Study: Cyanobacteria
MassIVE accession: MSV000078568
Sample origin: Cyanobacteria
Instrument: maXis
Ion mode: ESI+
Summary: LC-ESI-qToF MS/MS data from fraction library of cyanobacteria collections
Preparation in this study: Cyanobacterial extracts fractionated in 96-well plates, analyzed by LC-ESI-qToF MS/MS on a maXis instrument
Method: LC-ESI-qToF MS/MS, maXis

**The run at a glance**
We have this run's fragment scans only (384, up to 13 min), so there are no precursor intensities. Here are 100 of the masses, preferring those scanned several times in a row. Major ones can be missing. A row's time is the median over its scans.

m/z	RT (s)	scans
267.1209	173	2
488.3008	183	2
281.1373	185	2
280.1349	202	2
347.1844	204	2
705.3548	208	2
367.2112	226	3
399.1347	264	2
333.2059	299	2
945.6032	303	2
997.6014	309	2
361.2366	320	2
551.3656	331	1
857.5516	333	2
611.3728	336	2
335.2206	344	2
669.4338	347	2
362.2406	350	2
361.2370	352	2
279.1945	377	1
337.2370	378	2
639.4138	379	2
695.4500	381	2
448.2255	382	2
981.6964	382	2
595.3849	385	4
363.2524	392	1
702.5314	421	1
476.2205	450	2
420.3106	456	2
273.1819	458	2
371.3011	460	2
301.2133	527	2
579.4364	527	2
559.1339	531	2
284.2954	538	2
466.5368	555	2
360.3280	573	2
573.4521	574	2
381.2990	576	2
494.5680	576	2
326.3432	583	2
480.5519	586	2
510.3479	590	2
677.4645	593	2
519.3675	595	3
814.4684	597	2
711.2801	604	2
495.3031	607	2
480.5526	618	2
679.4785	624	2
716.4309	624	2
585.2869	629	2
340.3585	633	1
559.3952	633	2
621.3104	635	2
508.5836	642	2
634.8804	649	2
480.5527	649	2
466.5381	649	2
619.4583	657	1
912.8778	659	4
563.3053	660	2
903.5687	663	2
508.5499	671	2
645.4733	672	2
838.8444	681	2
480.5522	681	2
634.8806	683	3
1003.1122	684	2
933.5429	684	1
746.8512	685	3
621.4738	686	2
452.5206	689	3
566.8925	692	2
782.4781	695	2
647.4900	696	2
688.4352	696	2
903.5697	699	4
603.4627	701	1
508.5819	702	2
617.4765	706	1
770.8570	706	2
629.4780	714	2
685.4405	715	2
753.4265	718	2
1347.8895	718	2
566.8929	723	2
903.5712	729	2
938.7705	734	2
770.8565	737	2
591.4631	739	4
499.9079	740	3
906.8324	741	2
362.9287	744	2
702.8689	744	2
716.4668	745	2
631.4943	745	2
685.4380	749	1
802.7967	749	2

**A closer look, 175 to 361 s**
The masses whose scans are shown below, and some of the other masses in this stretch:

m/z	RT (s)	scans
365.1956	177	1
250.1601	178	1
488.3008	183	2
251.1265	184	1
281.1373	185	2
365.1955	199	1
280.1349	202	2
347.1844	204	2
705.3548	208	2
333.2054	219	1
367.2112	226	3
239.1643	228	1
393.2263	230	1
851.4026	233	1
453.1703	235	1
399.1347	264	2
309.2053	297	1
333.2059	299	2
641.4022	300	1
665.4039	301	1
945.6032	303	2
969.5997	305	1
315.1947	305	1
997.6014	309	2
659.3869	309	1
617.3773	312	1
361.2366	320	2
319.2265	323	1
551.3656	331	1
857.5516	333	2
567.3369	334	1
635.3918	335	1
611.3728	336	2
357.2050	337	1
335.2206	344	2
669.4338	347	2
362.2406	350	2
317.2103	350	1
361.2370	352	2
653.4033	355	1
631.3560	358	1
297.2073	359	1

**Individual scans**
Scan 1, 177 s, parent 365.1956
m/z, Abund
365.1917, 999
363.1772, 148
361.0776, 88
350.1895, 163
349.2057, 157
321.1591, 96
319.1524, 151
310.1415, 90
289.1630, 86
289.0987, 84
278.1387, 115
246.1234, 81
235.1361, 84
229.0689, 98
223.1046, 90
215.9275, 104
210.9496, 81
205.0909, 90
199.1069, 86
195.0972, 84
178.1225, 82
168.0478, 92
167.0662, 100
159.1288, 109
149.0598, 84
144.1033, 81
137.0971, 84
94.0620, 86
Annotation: Ion formula probably C18H30NaO6+. This scan alone may not settle the call.

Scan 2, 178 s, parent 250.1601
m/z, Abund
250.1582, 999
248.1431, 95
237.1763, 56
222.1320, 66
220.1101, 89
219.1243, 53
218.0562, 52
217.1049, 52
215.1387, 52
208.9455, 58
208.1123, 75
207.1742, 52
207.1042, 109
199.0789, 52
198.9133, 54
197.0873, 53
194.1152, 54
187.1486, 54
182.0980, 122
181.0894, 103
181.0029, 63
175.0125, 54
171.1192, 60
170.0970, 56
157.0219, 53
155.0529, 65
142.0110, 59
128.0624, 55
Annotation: Ion formula probably C18H20N+.

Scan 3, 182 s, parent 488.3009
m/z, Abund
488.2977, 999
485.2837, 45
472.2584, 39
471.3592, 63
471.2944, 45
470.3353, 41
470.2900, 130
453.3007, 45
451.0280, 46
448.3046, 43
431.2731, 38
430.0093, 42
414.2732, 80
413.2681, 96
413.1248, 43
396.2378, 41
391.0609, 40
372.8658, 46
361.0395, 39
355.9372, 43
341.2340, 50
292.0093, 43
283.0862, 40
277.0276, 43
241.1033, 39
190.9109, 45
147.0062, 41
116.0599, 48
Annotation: Ion formula probably C26H43NNaO6+. This scan alone may not settle the call.

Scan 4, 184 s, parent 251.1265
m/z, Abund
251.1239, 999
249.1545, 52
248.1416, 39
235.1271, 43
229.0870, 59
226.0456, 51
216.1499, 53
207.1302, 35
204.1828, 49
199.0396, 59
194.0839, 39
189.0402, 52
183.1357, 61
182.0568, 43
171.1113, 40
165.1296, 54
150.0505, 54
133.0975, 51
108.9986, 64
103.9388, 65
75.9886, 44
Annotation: Ion formula probably C12H20NaO4+. This scan alone may not settle the call.

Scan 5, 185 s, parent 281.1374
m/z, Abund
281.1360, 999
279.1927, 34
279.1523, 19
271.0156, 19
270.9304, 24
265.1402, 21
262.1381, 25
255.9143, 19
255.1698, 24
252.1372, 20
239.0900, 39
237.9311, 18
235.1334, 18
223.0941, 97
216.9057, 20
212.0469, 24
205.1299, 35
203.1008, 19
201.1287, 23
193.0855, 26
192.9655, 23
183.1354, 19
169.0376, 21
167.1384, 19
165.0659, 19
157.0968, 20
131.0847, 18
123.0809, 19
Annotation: Ion formula probably C15H21O5+. This scan alone may not settle the call.

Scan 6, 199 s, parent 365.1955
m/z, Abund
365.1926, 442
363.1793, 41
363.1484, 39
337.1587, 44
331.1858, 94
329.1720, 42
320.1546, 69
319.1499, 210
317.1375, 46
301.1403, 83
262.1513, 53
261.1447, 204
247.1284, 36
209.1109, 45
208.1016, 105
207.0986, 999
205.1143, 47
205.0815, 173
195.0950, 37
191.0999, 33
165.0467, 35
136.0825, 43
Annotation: C18H30NaO6+; most likely C18H30O6 as [M+Na]+. No structure assigned. This scan alone may not settle the call. Confidence 0.82.
Assigned peaks: 205.0815 C10H14NaO3+ loss of C8H16O3; 207.0986 C10H16NaO3+ loss of C8H14O3; 261.1447 C14H22NaO3+ loss of C4H8O3; 319.1499 C16H24NaO5+ loss of C2H6O; 337.1587 C16H26NaO6+ loss of C2H4; 365.1926 C18H30NaO6+ (precursor)

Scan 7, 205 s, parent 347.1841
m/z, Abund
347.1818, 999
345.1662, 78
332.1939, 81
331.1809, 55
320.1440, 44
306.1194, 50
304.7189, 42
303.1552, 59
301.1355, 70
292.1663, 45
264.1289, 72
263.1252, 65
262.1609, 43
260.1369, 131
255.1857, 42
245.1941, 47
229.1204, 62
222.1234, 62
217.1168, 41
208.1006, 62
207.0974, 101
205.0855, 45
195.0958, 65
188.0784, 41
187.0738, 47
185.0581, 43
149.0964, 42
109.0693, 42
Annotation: Ion formula probably C20H27O5+. This scan alone may not settle the call.

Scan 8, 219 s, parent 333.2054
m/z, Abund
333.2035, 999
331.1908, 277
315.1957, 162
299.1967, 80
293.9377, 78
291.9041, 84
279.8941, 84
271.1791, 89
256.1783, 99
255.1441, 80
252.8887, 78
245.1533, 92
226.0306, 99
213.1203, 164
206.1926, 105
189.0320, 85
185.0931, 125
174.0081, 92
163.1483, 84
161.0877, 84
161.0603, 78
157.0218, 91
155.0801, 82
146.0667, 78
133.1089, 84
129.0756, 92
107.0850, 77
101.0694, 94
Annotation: Ion formula probably C20H29O4+. This scan alone may not settle the call.

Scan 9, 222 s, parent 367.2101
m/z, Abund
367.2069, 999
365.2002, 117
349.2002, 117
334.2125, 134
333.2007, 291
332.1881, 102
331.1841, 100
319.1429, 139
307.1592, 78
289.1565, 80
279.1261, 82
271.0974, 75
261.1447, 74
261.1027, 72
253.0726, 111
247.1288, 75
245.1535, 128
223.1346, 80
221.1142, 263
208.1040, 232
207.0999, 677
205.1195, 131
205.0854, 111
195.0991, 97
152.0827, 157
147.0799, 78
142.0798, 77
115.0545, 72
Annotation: Tentatively the lipid FA 18:2;O4 (C18H32O6, [M+Na]+). This scan alone may not settle the call. Confidence 0.51.
Assigned peaks: 115.0545 C9H7+; 147.0799 C10H11O+; 195.0991 C9H16NaO3+ loss of C9H16O3; 205.0854 C10H14NaO3+ loss of C8H18O3; 205.1195 C11H18NaO2+ loss of C7H14O4; 207.0999 C10H16NaO3+ loss of C8H16O3; 221.1142 C11H18NaO3+ loss of C7H14O3; 223.1346 C13H19O3+; 247.1288 C13H20NaO3+ loss of C5H12O3; 261.1447 C14H22NaO3+ loss of C4H10O3; 349.2002 C18H30NaO5+ loss of H2O

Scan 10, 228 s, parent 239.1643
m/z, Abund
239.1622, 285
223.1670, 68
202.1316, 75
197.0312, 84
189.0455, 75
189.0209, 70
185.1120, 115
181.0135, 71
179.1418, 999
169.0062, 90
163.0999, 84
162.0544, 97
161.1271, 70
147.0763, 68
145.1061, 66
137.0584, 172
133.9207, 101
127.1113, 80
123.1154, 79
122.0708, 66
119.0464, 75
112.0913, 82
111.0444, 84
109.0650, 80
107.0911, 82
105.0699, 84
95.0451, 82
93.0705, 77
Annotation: Ion formula probably C14H23O3+. Confidence 0.59.
Assigned peaks: 93.0705 C7H9+ loss of C7H14O3; 105.0699 C8H9+ loss of C6H14O3; 109.0650 C7H9O+ loss of C7H14O2; 111.0444 C6H7O2+ loss of C8H16O; 123.1154 C9H15+ loss of C5H8O3; 127.1113 C8H15O+ loss of C6H8O2; 137.0584 C8H9O2+ loss of C6H14O; 179.1418 C12H19O+ loss of C2H4O2; 239.1622 C14H23O3+ (precursor)

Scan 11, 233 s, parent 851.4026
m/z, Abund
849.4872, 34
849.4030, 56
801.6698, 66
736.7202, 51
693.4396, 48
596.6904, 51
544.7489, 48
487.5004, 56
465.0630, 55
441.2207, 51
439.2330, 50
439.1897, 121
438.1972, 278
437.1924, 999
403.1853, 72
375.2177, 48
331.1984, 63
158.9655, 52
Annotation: Ion formula probably C48H60NaO12+. This scan alone may not settle the call. Confidence 0.76.

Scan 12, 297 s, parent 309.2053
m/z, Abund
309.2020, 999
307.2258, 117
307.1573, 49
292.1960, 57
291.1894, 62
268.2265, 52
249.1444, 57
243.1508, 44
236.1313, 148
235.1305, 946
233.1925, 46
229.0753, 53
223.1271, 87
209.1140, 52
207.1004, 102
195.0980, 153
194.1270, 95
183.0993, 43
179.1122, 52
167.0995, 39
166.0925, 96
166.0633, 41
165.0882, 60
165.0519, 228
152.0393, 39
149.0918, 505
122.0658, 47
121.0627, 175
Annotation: C16H30NaO4+; most likely C16H30O4 as [M+Na]+. No structure assigned. Confidence 0.83.
Assigned peaks: 121.0627 C6H10NaO+ loss of C10H20O3; 149.0918 C8H14NaO+ loss of C8H16O3; 165.0519 C7H10NaO3+ loss of C9H20O; 165.0882 C8H14NaO2+ loss of C8H16O2; 183.0993 C8H16NaO3+ loss of C8H14O; 195.0980 C9H16NaO3+ loss of C7H14O; 207.1004 C10H16NaO3+ loss of C6H14O; 209.1140 C10H18NaO3+ loss of C6H12O; 233.1925 C16H25O+; 235.1305 C12H20NaO3+ loss of C4H10O; 249.1444 C13H22NaO3+ loss of C3H8O; 309.2020 C16H30NaO4+ (precursor)

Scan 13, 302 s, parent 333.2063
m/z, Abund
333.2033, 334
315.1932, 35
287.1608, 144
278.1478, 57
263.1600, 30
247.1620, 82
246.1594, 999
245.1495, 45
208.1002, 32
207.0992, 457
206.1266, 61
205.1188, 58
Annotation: Ion formula probably C18H30NaO4+. Confidence 0.53.
Assigned peaks: 205.1188 C11H18NaO2+ loss of C7H12O2; 245.1495 C14H22NaO2+ loss of C4H8O2; 287.1608 C16H24NaO3+ loss of C2H6O; 333.2033 C18H30NaO4+ (precursor)
Structure candidates for C18H30O4 [M+Na]+, most likely first: CCC(C)C(=O)CC=CCC1CC1CC(O)C(CC)C(=O)O, p=0.06; ketomycolic acid type-3 (XIII'), CCC(C)C(=O)CC1CC1CC=CCC(O)C(CC)C(=O)O, p=0.05; something else, p=0.89

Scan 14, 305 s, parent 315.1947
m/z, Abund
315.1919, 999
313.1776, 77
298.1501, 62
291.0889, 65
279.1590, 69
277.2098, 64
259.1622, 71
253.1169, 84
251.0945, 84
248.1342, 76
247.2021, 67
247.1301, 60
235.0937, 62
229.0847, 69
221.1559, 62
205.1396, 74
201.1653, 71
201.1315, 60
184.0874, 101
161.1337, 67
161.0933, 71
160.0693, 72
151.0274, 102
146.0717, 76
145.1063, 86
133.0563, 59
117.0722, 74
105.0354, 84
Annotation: Ion formula probably C18H28NaO3+. This ion alone may not settle the call.

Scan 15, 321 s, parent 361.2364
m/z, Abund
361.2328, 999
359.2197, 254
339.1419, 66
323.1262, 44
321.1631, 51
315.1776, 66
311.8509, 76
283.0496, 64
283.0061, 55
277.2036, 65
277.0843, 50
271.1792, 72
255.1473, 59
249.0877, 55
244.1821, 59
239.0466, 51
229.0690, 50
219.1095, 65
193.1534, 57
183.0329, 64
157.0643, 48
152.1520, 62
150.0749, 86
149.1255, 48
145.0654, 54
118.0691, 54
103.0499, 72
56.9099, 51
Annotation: Ion formula probably C20H34NaO4+. This scan alone may not settle the call.

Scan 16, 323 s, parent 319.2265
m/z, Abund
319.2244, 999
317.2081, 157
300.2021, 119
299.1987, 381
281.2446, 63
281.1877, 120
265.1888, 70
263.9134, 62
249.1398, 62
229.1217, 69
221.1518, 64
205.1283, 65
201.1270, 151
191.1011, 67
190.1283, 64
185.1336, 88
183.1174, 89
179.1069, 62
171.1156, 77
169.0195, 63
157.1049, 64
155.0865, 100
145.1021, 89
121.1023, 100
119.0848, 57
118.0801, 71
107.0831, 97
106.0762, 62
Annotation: Ion formula probably C20H31O3+.

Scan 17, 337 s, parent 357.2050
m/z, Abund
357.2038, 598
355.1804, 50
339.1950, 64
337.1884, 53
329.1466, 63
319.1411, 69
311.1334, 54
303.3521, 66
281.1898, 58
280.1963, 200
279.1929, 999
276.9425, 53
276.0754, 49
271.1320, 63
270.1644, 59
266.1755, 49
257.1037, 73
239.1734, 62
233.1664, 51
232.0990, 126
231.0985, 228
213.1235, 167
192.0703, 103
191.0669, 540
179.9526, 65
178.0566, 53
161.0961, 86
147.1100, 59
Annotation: Ion formula probably C20H30NaO4+. This scan alone may not settle the call.

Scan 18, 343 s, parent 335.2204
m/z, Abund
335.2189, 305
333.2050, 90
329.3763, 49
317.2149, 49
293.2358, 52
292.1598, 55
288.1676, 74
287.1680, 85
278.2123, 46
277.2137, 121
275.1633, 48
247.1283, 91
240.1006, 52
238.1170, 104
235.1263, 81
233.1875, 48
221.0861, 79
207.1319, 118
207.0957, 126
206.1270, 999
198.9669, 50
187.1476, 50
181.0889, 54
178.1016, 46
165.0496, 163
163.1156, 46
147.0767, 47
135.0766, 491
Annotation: C18H32NaO4+; most likely C18H32O4 as [M+Na]+. No structure assigned. This scan alone may not settle the call. Confidence 0.72.
Assigned peaks: 135.0766 C7H12NaO+; 147.0767 C8H12NaO+ loss of C10H20O3; 247.1283 C13H20NaO3+ loss of C5H12O; 275.1633 C15H24NaO3+ loss of C3H8O; 335.2189 C18H32NaO4+ (precursor)

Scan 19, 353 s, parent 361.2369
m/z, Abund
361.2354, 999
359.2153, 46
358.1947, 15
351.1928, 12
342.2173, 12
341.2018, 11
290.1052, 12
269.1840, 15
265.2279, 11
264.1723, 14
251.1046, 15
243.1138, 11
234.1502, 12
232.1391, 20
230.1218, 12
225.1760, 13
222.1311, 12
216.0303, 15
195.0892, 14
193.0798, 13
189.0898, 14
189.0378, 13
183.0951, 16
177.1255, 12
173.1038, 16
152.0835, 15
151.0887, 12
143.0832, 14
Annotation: Ion formula probably C22H33O4+. This scan alone may not settle the call.

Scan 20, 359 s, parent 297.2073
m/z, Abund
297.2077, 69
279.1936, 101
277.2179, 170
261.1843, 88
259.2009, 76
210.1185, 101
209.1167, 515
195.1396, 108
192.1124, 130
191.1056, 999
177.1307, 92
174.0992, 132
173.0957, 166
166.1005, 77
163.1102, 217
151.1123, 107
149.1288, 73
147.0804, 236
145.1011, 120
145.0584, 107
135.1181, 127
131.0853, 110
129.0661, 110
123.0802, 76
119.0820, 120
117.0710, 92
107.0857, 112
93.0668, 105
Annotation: Ion formula probably C17H29O4+. Much of the strong signal is not assigned to this ion.

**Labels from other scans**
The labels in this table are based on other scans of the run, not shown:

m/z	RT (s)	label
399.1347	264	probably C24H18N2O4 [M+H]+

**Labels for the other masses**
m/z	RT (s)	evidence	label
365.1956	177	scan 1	tentatively C18H30NaO6+
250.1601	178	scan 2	tentatively C18H20N+
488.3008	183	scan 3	tentatively C26H43NNaO6+
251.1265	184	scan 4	tentatively C12H20NaO4+
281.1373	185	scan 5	tentatively C15H21O5+
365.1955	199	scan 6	probably C18H30O6 [M+Na]+
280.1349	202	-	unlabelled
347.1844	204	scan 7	tentatively C20H27O5+
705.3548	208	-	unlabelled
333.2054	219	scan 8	tentatively C20H29O4+
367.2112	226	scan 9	tentatively FA 18:2;O4, C18H32O6 [M+Na]+
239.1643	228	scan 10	tentatively C14H23O3+
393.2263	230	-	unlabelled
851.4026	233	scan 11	tentatively C48H60NaO12+
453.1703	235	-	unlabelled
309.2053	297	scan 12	probably C16H30O4 [M+Na]+
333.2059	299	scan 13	tentatively C18H30NaO4+
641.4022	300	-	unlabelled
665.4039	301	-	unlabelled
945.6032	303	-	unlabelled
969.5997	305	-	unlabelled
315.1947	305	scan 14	tentatively C18H28NaO3+
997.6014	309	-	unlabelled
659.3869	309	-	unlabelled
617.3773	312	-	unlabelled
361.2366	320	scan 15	tentatively C20H34NaO4+
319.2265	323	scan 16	tentatively C20H31O3+
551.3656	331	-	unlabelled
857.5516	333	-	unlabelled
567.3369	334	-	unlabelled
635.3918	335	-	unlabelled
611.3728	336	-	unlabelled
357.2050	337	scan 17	tentatively C20H30NaO4+
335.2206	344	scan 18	probably C18H32O4 [M+Na]+
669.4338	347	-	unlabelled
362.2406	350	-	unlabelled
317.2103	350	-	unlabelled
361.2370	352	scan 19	tentatively C22H33O4+
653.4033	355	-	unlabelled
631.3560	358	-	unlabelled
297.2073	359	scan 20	tentatively C17H29O4+ (the spectrum may be mixed)